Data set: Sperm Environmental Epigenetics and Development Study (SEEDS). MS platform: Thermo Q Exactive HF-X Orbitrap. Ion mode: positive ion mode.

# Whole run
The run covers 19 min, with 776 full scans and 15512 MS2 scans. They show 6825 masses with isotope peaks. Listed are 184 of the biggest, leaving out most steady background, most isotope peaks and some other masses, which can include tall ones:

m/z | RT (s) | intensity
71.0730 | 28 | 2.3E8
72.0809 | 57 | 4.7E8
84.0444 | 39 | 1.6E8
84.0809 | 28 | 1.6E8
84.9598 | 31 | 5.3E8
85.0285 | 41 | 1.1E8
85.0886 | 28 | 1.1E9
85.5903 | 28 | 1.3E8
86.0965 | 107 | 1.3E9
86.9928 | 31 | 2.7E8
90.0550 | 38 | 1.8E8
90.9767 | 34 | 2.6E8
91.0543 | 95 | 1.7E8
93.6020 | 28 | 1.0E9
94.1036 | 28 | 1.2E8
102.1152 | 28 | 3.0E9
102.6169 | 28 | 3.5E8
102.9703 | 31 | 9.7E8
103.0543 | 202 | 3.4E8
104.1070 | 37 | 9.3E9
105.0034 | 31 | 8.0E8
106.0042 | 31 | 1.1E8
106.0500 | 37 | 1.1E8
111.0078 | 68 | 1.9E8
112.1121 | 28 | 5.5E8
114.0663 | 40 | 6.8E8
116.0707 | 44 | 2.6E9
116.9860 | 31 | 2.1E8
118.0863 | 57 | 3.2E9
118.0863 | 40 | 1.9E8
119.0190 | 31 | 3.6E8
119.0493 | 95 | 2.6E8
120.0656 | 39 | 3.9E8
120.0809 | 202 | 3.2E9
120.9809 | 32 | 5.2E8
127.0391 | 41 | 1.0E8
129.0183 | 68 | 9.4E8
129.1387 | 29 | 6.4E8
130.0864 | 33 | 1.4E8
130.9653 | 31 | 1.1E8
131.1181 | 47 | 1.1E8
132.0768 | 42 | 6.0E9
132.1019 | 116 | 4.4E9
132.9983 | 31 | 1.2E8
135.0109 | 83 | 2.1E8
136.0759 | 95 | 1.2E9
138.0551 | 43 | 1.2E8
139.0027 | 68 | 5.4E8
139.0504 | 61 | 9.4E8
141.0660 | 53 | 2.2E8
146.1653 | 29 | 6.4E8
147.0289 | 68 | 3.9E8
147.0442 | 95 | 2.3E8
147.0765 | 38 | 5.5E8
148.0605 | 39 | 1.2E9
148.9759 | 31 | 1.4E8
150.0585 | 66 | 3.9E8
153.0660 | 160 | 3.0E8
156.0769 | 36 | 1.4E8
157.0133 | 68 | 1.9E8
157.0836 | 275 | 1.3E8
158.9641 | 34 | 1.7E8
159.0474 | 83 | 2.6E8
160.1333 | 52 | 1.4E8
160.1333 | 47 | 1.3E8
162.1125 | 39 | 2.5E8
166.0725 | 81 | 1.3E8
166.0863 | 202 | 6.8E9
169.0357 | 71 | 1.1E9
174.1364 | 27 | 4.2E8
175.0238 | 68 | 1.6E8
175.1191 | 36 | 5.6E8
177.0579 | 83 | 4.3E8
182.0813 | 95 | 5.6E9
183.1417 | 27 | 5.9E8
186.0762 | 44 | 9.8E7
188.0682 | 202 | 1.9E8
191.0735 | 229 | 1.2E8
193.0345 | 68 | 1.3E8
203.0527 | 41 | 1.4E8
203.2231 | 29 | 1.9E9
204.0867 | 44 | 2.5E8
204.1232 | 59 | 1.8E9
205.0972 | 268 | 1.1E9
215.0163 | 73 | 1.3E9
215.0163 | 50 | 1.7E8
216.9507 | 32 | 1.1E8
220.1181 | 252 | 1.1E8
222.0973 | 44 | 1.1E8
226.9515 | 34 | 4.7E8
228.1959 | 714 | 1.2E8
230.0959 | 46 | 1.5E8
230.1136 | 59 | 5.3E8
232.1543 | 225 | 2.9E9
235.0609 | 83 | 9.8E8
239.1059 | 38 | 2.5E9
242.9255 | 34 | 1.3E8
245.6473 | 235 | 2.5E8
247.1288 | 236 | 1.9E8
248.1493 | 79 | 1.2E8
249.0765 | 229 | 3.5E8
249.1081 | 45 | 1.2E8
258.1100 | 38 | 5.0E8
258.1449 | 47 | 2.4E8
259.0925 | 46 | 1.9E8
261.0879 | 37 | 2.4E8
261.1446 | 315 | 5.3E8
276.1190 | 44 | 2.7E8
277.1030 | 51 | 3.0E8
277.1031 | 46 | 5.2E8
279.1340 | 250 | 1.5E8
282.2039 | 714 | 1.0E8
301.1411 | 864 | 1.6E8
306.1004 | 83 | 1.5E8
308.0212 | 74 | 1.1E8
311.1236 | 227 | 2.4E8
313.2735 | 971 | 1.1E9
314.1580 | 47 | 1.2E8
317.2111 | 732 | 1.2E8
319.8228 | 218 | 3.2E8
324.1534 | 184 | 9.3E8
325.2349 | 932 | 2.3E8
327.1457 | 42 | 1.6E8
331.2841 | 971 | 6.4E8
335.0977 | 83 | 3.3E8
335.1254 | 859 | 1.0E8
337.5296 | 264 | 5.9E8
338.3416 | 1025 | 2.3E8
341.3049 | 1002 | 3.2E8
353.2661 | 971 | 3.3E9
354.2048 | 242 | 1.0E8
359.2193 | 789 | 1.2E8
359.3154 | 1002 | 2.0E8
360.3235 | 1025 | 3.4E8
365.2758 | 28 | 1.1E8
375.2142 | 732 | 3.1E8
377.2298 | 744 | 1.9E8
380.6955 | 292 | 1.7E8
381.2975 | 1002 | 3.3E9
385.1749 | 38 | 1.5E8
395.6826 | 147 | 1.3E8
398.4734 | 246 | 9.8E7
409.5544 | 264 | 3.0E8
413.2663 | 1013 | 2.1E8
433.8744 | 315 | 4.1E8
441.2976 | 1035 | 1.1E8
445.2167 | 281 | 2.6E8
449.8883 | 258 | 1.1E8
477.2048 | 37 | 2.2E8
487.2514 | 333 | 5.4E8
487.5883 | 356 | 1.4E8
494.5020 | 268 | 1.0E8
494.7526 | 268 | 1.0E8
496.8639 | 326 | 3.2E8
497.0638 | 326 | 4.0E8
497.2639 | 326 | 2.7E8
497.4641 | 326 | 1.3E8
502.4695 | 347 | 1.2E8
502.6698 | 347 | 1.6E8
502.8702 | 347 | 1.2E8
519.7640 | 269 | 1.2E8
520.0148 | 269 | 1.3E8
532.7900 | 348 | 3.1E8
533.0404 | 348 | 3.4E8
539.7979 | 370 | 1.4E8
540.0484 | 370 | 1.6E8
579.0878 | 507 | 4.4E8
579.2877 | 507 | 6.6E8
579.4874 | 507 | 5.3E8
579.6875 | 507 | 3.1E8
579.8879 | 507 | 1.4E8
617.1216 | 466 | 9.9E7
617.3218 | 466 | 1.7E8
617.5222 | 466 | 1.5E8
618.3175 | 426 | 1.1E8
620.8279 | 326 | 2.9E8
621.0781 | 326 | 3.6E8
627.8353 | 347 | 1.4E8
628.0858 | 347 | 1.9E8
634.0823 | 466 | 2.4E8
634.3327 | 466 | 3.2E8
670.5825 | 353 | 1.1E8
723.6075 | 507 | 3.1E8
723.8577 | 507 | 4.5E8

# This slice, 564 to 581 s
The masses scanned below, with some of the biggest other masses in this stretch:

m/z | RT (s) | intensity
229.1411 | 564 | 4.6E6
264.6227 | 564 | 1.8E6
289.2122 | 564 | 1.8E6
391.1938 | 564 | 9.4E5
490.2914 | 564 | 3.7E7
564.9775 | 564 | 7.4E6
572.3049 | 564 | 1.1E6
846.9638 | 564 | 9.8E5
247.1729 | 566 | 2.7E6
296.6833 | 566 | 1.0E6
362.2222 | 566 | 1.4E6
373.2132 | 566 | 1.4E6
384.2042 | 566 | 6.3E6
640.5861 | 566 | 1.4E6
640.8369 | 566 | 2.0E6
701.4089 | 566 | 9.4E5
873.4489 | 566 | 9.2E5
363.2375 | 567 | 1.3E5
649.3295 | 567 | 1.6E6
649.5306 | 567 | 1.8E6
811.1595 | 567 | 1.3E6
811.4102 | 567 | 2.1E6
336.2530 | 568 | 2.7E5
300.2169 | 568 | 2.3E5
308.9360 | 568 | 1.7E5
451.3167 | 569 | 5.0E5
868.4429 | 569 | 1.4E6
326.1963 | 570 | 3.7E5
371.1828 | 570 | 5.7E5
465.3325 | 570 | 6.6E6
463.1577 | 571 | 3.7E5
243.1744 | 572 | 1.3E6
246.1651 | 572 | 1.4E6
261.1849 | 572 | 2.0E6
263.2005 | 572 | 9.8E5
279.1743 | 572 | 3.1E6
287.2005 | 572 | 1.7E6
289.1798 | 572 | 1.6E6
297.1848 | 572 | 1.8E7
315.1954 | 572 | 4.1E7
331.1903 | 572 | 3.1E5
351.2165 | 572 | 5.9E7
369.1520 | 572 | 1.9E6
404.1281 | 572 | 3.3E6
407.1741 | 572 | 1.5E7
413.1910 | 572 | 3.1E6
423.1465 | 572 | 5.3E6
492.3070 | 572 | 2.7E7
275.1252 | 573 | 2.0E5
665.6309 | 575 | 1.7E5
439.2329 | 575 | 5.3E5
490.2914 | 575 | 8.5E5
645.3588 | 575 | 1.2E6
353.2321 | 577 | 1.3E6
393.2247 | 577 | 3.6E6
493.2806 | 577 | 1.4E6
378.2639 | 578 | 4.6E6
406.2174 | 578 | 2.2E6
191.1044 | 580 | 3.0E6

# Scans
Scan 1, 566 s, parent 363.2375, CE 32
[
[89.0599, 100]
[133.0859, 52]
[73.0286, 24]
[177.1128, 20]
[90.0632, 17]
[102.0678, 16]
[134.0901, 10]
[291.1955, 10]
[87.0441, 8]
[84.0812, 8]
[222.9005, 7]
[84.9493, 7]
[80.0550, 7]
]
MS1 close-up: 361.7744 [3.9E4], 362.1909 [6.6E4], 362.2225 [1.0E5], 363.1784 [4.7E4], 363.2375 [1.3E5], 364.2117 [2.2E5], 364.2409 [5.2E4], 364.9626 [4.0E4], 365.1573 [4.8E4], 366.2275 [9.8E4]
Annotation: Ion formula probably C18H35O7+.
Peak assignments: 73.0286 C3H5O2+; 87.0441 C4H7O2+; 89.0599 C4H9O2+; 133.0859 C6H13O3+; 177.1128 C8H17O4+; 291.1955 C18H27O3+

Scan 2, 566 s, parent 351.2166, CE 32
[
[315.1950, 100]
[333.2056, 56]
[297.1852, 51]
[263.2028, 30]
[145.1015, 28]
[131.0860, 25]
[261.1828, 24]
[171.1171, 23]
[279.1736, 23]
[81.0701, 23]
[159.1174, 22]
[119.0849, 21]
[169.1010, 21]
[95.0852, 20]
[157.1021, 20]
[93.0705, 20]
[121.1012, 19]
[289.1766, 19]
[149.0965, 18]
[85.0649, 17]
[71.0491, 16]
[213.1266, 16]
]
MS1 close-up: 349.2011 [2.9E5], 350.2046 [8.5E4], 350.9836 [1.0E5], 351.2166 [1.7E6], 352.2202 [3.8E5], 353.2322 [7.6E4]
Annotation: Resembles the [M+H-H2O]+ spectrum of Prostaglandin E2 (CCCCCC(O)C=CC1C(O)CC(=O)C1CC=CCCCC(=O)O, m/z 335.2217); the precursor differs by +O. (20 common, 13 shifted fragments) Ion formula C20H31O5+. The scaffold is a hypothesis.
Peak assignments: 71.0491 C4H7O+; 81.0701 C6H9+; 85.0649 C5H9O+; 93.0705 C7H9+; 95.0852 C7H11+; 119.0849 C9H11+; 121.1012 C9H13+; 131.0860 C10H11+; 145.1015 C11H13+; 149.0965 C10H13O+; 157.1021 C12H13+; 159.1174 C12H15+; 169.1010 C13H13+; 171.1171 C13H15+; 297.1852 C20H25O2+ (loss of 3 H2O); 315.1950 C20H27O3+ (loss of 2 H2O); 333.2056 C20H29O4+ (loss of H2O)

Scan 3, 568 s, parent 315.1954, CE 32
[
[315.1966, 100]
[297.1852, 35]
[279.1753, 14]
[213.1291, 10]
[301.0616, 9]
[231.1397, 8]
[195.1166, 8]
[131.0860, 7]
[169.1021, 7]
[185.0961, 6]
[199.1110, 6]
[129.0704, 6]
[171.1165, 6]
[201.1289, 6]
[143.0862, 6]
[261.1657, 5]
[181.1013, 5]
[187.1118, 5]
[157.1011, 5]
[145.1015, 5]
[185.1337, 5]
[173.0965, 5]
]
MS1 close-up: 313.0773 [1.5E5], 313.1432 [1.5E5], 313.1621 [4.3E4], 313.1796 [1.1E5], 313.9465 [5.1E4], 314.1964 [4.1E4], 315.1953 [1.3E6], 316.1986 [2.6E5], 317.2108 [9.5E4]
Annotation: Elutes with scan 2, which has this ion among its fragments, so it may be a piece formed before the scan. Going by this scan only: The ion is C20H27O3+.
Peak assignments: 129.0704 C10H9+; 131.0860 C10H11+; 143.0862 C11H11+; 145.1015 C11H13+; 157.1011 C12H13+; 169.1021 C13H13+; 171.1165 C13H15+; 173.0965 C12H13O+; 181.1013 C14H13+; 185.0961 C13H13O+; 185.1337 C14H17+; 187.1118 C13H15O+; 195.1166 C15H15+; 199.1110 C14H15O+; 279.1753 C20H23O+ (loss of 2 H2O); 297.1852 C20H25O2+ (loss of H2O); 315.1966 precursor

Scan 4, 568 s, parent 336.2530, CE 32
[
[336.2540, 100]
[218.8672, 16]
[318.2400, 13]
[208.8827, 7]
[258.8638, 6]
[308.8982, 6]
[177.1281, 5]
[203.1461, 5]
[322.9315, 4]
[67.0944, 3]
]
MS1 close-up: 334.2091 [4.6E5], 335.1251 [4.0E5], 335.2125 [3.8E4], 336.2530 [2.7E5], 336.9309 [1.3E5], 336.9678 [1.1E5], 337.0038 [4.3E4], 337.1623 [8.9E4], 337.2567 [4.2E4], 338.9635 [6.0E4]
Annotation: Ion formula probably C20H34NO3+.

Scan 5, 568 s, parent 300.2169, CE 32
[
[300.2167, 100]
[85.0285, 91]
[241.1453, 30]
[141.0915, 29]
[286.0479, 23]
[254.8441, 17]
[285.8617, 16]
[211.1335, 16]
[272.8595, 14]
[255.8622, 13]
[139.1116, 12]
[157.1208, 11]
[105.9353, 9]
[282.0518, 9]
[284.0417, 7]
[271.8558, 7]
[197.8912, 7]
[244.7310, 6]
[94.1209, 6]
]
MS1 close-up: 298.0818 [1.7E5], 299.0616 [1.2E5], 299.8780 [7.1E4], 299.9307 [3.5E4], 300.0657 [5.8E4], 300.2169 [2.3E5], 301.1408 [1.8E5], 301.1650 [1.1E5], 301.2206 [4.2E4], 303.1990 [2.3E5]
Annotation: Ion formula probably C16H30NO4+. This scan alone may not settle the call.
Peak assignments: 85.0285 C4H5O2+; 139.1116 C9H15O+; 141.0915 C8H13O2+; 211.1335 C12H19O3+ (loss of C4H11NO); 300.2167 precursor

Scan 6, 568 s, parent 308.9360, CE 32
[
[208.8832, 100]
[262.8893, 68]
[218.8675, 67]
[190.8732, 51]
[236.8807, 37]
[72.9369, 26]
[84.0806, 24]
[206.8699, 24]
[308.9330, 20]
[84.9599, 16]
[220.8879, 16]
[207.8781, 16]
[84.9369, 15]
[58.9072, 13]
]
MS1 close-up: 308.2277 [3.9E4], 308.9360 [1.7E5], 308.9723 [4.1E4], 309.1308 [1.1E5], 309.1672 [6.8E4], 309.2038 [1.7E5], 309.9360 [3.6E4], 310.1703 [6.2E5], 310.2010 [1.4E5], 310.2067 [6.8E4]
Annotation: Likely inorganic or metal-containing ion. The spectrum may be mixed.

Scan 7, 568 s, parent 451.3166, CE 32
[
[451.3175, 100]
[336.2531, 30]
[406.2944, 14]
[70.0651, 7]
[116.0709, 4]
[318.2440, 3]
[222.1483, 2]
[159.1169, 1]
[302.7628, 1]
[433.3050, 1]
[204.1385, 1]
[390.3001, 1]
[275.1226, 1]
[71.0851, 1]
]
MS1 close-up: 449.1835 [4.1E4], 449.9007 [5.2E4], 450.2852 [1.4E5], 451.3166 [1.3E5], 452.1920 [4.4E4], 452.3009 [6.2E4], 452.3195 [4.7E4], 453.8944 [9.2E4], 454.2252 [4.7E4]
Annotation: Ion formula probably C25H43N2O5+.
Peak assignments: 70.0651 C4H8N+; 116.0709 C5H10NO2+; 159.1169 C12H15+; 204.1385 C13H18NO+; 222.1483 C13H20NO2+; 318.2440 C20H32NO2+; 336.2531 C20H34NO3+; 406.2944 C24H40NO4+ (loss of CH3NO); 451.3175 precursor

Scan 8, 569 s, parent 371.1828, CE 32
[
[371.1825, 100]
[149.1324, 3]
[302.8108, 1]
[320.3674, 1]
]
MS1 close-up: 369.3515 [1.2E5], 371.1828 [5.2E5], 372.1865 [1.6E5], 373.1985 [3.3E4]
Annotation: Ion formula probably C20H28NaO5+. This scan alone may not settle the call.
Peak assignments: 149.1324 C11H17+; 371.1825 precursor

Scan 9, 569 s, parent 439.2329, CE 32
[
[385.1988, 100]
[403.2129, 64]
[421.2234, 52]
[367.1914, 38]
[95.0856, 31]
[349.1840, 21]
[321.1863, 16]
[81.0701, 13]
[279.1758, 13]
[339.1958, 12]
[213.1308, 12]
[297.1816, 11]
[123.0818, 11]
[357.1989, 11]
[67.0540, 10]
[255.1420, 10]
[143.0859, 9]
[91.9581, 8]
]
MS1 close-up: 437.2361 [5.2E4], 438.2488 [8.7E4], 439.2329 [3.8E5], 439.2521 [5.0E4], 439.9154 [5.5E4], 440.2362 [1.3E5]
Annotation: Likely formula C23H34O8 ([M+H]+, ion C23H35O8+).
Peak assignments: 67.0540 C5H7+; 81.0701 C6H9+; 95.0856 C7H11+; 143.0859 C11H11+; 339.1958 C22H27O3+; 367.1914 C23H27O4+; 403.2129 C23H31O6+ (loss of 2 H2O); 421.2234 C23H33O7+ (loss of H2O)

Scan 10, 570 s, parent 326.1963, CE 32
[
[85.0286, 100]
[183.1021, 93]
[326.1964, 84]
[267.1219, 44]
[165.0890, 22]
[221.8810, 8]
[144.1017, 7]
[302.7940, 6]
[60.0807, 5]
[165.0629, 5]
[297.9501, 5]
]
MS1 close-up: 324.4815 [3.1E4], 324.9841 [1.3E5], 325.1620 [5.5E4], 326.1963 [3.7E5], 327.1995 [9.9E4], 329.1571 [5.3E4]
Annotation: [M+H]+ of CAR 10:3;O, C17H27NO5 (rule-based lipid annotation).
Peak assignments: 60.0807 C3H10N+; 85.0286 C4H5O2+; 144.1017 C7H14NO2+; 183.1021 C10H15O3+; 326.1964 precursor

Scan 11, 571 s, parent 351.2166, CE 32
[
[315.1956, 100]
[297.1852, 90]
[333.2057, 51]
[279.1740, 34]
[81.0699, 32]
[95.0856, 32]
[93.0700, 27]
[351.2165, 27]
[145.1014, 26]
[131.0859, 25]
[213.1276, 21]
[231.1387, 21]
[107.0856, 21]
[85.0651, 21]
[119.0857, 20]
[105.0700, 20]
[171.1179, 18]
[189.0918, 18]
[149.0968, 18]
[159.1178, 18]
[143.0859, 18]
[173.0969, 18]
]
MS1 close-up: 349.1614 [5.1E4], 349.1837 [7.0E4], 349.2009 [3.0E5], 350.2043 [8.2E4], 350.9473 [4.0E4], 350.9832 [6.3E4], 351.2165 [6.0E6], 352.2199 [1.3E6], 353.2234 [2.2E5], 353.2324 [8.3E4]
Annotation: Likely formula C20H30O5 ([M+H]+, ion C20H31O5+).
Peak assignments: 81.0699 C6H9+; 85.0651 C5H9O+; 93.0700 C7H9+; 95.0856 C7H11+; 105.0700 C8H9+; 107.0856 C8H11+; 119.0857 C9H11+; 131.0859 C10H11+; 143.0859 C11H11+; 145.1014 C11H13+; 149.0968 C10H13O+; 159.1178 C12H15+; 171.1179 C13H15+; 173.0969 C12H13O+; 189.0918 C12H13O2+; 231.1387 C15H19O2+; 279.1740 C20H23O+; 297.1852 C20H25O2+ (loss of 3 H2O); 315.1956 C20H27O3+ (loss of 2 H2O); 333.2057 C20H29O4+ (loss of H2O); 351.2165 precursor

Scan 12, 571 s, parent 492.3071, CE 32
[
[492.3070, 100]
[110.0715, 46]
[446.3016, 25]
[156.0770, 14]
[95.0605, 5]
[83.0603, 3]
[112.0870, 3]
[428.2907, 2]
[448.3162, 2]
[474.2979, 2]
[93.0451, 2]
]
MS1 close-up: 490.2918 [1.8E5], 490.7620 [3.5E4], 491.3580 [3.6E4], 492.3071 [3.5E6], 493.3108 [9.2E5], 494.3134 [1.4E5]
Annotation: Likely formula C26H41N3O6 ([M+H]+, ion C26H42N3O6+).
Peak assignments: 83.0603 C4H7N2+; 95.0605 C5H7N2+; 110.0715 C5H8N3+; 112.0870 C5H10N3+; 156.0770 C6H10N3O2+; 428.2907 C25H38N3O3+ (loss of CH2O2 + H2O); 446.3016 C25H40N3O4+ (loss of CH2O2); 448.3162 C25H42N3O4+ (loss of CO2); 492.3070 precursor
Structure candidates for C26H41N3O6 [M+H]+, most likely first: CCCCCC(O)C=CC1C(O)CC(=O)C1CCCCCCC(=O)NC(Cc1cnc[nH]1)C(=O)O (in silico): 0.13; CCCCCC(O)C=CC1C2CC(OO2)C1CCCCCCC(=O)NC(Cc1cnc[nH]1)C(=O)O (in silico): 0.03; something else: 0.84

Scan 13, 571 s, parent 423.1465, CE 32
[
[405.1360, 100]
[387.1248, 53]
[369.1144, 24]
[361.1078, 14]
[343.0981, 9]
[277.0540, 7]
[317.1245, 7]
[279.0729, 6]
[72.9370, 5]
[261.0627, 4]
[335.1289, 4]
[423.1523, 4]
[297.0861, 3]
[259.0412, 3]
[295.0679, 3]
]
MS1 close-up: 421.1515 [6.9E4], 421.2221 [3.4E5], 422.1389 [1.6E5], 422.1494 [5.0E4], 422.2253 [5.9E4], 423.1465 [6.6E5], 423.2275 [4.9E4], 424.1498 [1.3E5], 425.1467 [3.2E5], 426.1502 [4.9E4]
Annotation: Precursor loses H2O to 405.1360, 2 H2O to 387.1248, 3 H2O to 369.1144. Formula: undetermined. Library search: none.

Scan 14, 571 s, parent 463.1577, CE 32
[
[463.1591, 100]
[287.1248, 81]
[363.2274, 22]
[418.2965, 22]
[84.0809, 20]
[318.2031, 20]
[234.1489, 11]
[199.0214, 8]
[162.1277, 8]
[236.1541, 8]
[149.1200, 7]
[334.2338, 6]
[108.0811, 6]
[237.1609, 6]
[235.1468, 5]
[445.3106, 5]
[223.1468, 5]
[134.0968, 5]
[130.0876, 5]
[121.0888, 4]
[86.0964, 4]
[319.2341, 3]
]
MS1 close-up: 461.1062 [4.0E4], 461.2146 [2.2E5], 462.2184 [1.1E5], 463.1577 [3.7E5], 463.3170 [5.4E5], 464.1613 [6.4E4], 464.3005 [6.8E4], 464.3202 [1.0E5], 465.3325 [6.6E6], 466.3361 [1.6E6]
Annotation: Precursor loses C6H8O6 to 287.1248. By mass alone: 162.1277 C11H16N+, 134.0968 C9H12N+, 108.0811 C7H10N+, 84.0809 C5H10N+. Formula: undetermined. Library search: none. The spectrum may be mixed.

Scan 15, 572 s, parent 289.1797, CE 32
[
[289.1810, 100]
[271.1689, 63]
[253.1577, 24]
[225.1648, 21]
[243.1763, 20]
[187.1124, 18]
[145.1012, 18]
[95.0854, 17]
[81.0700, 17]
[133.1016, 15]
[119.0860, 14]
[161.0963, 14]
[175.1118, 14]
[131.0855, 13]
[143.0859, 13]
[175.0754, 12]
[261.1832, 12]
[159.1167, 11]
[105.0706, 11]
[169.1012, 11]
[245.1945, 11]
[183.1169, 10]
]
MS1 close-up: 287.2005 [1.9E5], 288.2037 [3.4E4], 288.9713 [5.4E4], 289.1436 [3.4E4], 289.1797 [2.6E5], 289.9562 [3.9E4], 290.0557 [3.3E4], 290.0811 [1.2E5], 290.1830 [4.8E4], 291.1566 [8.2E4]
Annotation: The ion is C18H25O3+.
Peak assignments: 81.0700 C6H9+; 95.0854 C7H11+; 105.0706 C8H9+; 119.0860 C9H11+; 131.0855 C10H11+; 133.1016 C10H13+; 143.0859 C11H11+; 145.1012 C11H13+; 159.1167 C12H15+; 161.0963 C11H13O+; 169.1012 C13H13+; 175.0754 C11H11O2+; 175.1118 C12H15O+; 183.1169 C14H15+; 187.1124 C13H15O+; 225.1648 C17H21+ (loss of CH2O2 + H2O); 271.1689 C18H23O2+ (loss of H2O); 289.1810 precursor

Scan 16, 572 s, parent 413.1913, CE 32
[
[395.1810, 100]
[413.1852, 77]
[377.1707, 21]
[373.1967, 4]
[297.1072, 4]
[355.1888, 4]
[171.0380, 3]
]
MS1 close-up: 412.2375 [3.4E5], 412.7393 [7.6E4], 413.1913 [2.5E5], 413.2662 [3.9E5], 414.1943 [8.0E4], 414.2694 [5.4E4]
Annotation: Precursor loses H2O to 395.1810. Formula: undetermined. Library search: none. The spectrum may be mixed.

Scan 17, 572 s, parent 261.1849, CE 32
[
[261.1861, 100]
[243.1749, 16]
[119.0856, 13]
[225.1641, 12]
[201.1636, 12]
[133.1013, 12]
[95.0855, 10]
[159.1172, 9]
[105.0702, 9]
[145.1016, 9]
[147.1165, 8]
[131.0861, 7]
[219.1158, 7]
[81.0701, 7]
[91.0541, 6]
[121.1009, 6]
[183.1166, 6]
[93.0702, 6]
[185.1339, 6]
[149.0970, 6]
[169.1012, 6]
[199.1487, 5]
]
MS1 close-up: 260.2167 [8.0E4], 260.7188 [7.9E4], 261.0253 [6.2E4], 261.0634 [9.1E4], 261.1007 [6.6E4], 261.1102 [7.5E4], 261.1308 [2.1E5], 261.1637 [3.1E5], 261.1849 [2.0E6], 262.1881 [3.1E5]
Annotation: The ion is C17H25O2+.
Peak assignments: 81.0701 C6H9+; 91.0541 C7H7+; 93.0702 C7H9+; 95.0855 C7H11+; 105.0702 C8H9+; 119.0856 C9H11+; 121.1009 C9H13+; 131.0861 C10H11+; 133.1013 C10H13+; 145.1016 C11H13+; 147.1165 C11H15+; 149.0970 C10H13O+; 159.1172 C12H15+; 183.1166 C14H15+; 199.1487 C15H19+ (loss of C2H6O2); 201.1636 C15H21+ (loss of C2H4O2); 225.1641 C17H21+ (loss of 2 H2O); 243.1749 C17H23O+ (loss of H2O); 261.1861 precursor

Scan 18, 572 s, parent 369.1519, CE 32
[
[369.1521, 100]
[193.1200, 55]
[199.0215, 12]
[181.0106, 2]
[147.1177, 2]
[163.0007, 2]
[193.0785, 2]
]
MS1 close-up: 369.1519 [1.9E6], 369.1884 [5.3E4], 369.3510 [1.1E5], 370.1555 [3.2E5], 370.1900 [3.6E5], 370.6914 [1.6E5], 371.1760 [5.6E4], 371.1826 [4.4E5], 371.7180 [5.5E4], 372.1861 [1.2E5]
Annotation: Likely formula C16H26O8 ([M+Na]+, ion C16H26NaO8+).
Peak assignments: 181.0106 C6H6NaO5+; 193.1200 C10H18NaO2+; 199.0215 C6H8NaO6+; 369.1521 precursor

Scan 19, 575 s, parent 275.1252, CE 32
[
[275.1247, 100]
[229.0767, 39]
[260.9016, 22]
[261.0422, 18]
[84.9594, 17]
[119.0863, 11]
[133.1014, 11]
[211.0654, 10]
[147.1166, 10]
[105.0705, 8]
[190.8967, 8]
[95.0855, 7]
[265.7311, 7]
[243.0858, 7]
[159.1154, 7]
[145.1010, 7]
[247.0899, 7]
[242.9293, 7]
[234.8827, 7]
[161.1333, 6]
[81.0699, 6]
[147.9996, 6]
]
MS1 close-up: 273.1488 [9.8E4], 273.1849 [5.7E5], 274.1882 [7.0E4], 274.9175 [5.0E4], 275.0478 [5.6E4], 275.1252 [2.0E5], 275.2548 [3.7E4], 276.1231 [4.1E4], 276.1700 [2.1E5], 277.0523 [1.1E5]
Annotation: By mass alone: 147.1166 C11H15+, 145.1010 C11H13+, 133.1014 C10H13+, 105.0705 C8H9+, 95.0855 C7H11+, 81.0699 C6H9+. Formula: undetermined. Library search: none.

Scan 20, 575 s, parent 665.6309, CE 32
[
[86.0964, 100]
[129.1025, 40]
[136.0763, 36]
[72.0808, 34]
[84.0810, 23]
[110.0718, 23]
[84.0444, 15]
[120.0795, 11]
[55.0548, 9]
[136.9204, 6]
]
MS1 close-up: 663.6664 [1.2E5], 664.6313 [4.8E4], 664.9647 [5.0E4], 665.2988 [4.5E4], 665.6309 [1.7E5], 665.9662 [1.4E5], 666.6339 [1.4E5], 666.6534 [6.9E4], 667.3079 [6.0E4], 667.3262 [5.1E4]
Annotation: By mass alone: 136.0763 C8H10NO+, 129.1025 C6H13N2O+, 110.0718 C5H8N3+, 86.0964 C5H12N+, 84.0810 C5H10N+, 84.0444 C4H6NO+, 72.0808 C4H10N+. Formula: undetermined. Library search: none. The spectrum may be mixed.

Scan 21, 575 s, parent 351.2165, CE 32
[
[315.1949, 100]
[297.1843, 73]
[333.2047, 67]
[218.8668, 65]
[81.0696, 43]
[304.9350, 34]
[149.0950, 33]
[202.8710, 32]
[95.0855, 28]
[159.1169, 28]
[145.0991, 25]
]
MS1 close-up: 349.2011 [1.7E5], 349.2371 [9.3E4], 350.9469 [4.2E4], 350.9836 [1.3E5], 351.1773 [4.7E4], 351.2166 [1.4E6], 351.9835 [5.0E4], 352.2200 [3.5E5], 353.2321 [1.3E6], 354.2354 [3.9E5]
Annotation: The ion is C20H31O5+.
Peak assignments: 81.0696 C6H9+; 95.0855 C7H11+; 159.1169 C12H15+; 297.1843 C20H25O2+ (loss of 3 H2O); 315.1949 C20H27O3+ (loss of 2 H2O)

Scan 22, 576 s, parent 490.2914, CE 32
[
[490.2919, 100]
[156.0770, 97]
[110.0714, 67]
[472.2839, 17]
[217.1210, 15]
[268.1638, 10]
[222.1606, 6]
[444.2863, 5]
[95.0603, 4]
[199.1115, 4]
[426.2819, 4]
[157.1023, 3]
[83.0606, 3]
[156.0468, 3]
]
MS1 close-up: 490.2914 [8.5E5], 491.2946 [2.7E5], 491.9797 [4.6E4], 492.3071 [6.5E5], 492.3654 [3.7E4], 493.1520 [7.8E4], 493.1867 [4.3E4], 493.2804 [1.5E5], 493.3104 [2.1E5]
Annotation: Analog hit: His-bMCA | CC(CCC(=O)NC(Cc1c[nH]cn1)C(=O)O)C1CCC2C3C(O)C(O)C4CC(O)CCC4(C)C3CCC12C | [M+H]+ | delta -56.0626 | -C4H8. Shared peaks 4, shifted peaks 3. That gives C26H39N3O6 ([M+H]+). Treat the relationship as a lead only.
Peak assignments: 83.0606 C4H7N2+; 95.0603 C5H7N2+; 110.0714 C5H8N3+; 156.0770 C6H10N3O2+; 444.2863 C25H38N3O4+ (loss of CH2O2); 490.2919 precursor

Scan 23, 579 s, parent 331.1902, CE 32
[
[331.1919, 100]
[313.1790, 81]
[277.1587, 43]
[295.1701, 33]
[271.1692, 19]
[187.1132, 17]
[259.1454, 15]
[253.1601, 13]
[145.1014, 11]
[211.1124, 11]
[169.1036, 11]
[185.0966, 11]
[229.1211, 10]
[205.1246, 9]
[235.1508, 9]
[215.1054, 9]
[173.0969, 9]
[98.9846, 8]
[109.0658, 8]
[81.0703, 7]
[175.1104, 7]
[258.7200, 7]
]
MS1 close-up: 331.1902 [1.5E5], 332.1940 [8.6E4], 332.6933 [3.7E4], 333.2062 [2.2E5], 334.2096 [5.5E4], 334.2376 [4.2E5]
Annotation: Precursor loses H2O to 313.1790, 2 H2O to 295.1701, 3 H2O to 277.1587, C2H4O2 to 271.1692. By mass alone: 145.1014 C11H13+, 81.0703 C6H9+. Formula: undetermined. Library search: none.

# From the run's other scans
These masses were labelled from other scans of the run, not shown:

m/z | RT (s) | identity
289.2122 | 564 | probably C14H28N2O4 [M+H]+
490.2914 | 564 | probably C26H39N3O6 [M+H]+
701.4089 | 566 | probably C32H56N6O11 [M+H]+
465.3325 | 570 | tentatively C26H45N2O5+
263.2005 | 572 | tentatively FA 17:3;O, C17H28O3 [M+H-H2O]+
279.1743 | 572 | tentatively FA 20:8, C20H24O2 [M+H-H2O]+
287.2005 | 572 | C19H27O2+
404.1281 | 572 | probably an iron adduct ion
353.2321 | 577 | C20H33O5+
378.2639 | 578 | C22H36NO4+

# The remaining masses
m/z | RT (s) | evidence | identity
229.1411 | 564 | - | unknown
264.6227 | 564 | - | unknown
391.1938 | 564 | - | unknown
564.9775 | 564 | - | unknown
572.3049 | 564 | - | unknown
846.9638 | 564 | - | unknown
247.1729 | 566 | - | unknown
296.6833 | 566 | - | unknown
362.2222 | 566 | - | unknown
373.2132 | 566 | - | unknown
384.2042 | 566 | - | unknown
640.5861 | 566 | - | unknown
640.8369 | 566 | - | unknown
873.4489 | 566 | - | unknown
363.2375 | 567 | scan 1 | tentatively C18H35O7+
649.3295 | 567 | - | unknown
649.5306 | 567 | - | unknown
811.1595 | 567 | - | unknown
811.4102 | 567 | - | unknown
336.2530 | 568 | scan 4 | tentatively C20H34NO3+
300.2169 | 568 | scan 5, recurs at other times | tentatively C16H30NO4+ (perhaps background, or a peak's tail)
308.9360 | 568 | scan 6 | probably an inorganic or metal-containing ion
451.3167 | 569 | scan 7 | tentatively C25H43N2O5+
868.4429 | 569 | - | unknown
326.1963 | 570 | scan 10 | CAR 10:3;O, C17H27NO5 [M+H]+
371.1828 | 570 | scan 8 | tentatively C20H28NaO5+
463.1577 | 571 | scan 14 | unknown
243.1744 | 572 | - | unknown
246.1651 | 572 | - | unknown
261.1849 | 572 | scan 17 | C17H25O2+
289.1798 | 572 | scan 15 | C18H25O3+
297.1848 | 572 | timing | probably [M+H]+ of the molecule that gives 279.1743 (tentatively FA 20:8)
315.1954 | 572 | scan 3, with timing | probably [M+H-2H2O]+ of the molecule that gives 351.2165 (C20H30O5)
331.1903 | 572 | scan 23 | unknown
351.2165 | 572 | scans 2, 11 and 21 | probably C20H30O5 [M+H]+
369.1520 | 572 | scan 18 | probably C16H26O8 [M+Na]+
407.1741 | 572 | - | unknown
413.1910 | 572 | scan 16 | unknown
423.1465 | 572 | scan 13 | unknown
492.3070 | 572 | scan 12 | probably C26H41N3O6 [M+H]+
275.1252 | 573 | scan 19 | unknown
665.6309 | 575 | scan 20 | unknown
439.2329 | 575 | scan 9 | probably C23H34O8 [M+H]+
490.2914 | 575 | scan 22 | probably C26H39N3O6 [M+H]+
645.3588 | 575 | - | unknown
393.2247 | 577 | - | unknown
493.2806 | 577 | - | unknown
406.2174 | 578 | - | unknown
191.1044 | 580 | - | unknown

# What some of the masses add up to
- At 572 s, 2 masses probably come from one molecule, tentatively FA 20:8 (C20H24O2): 279.1743 [M+H-H2O]+ and 297.1848 [M+H]+.
- At 572 s, 2 masses probably come from one molecule, C20H30O5: 351.2165 [M+H]+ and 315.1954 [M+H-2H2O]+.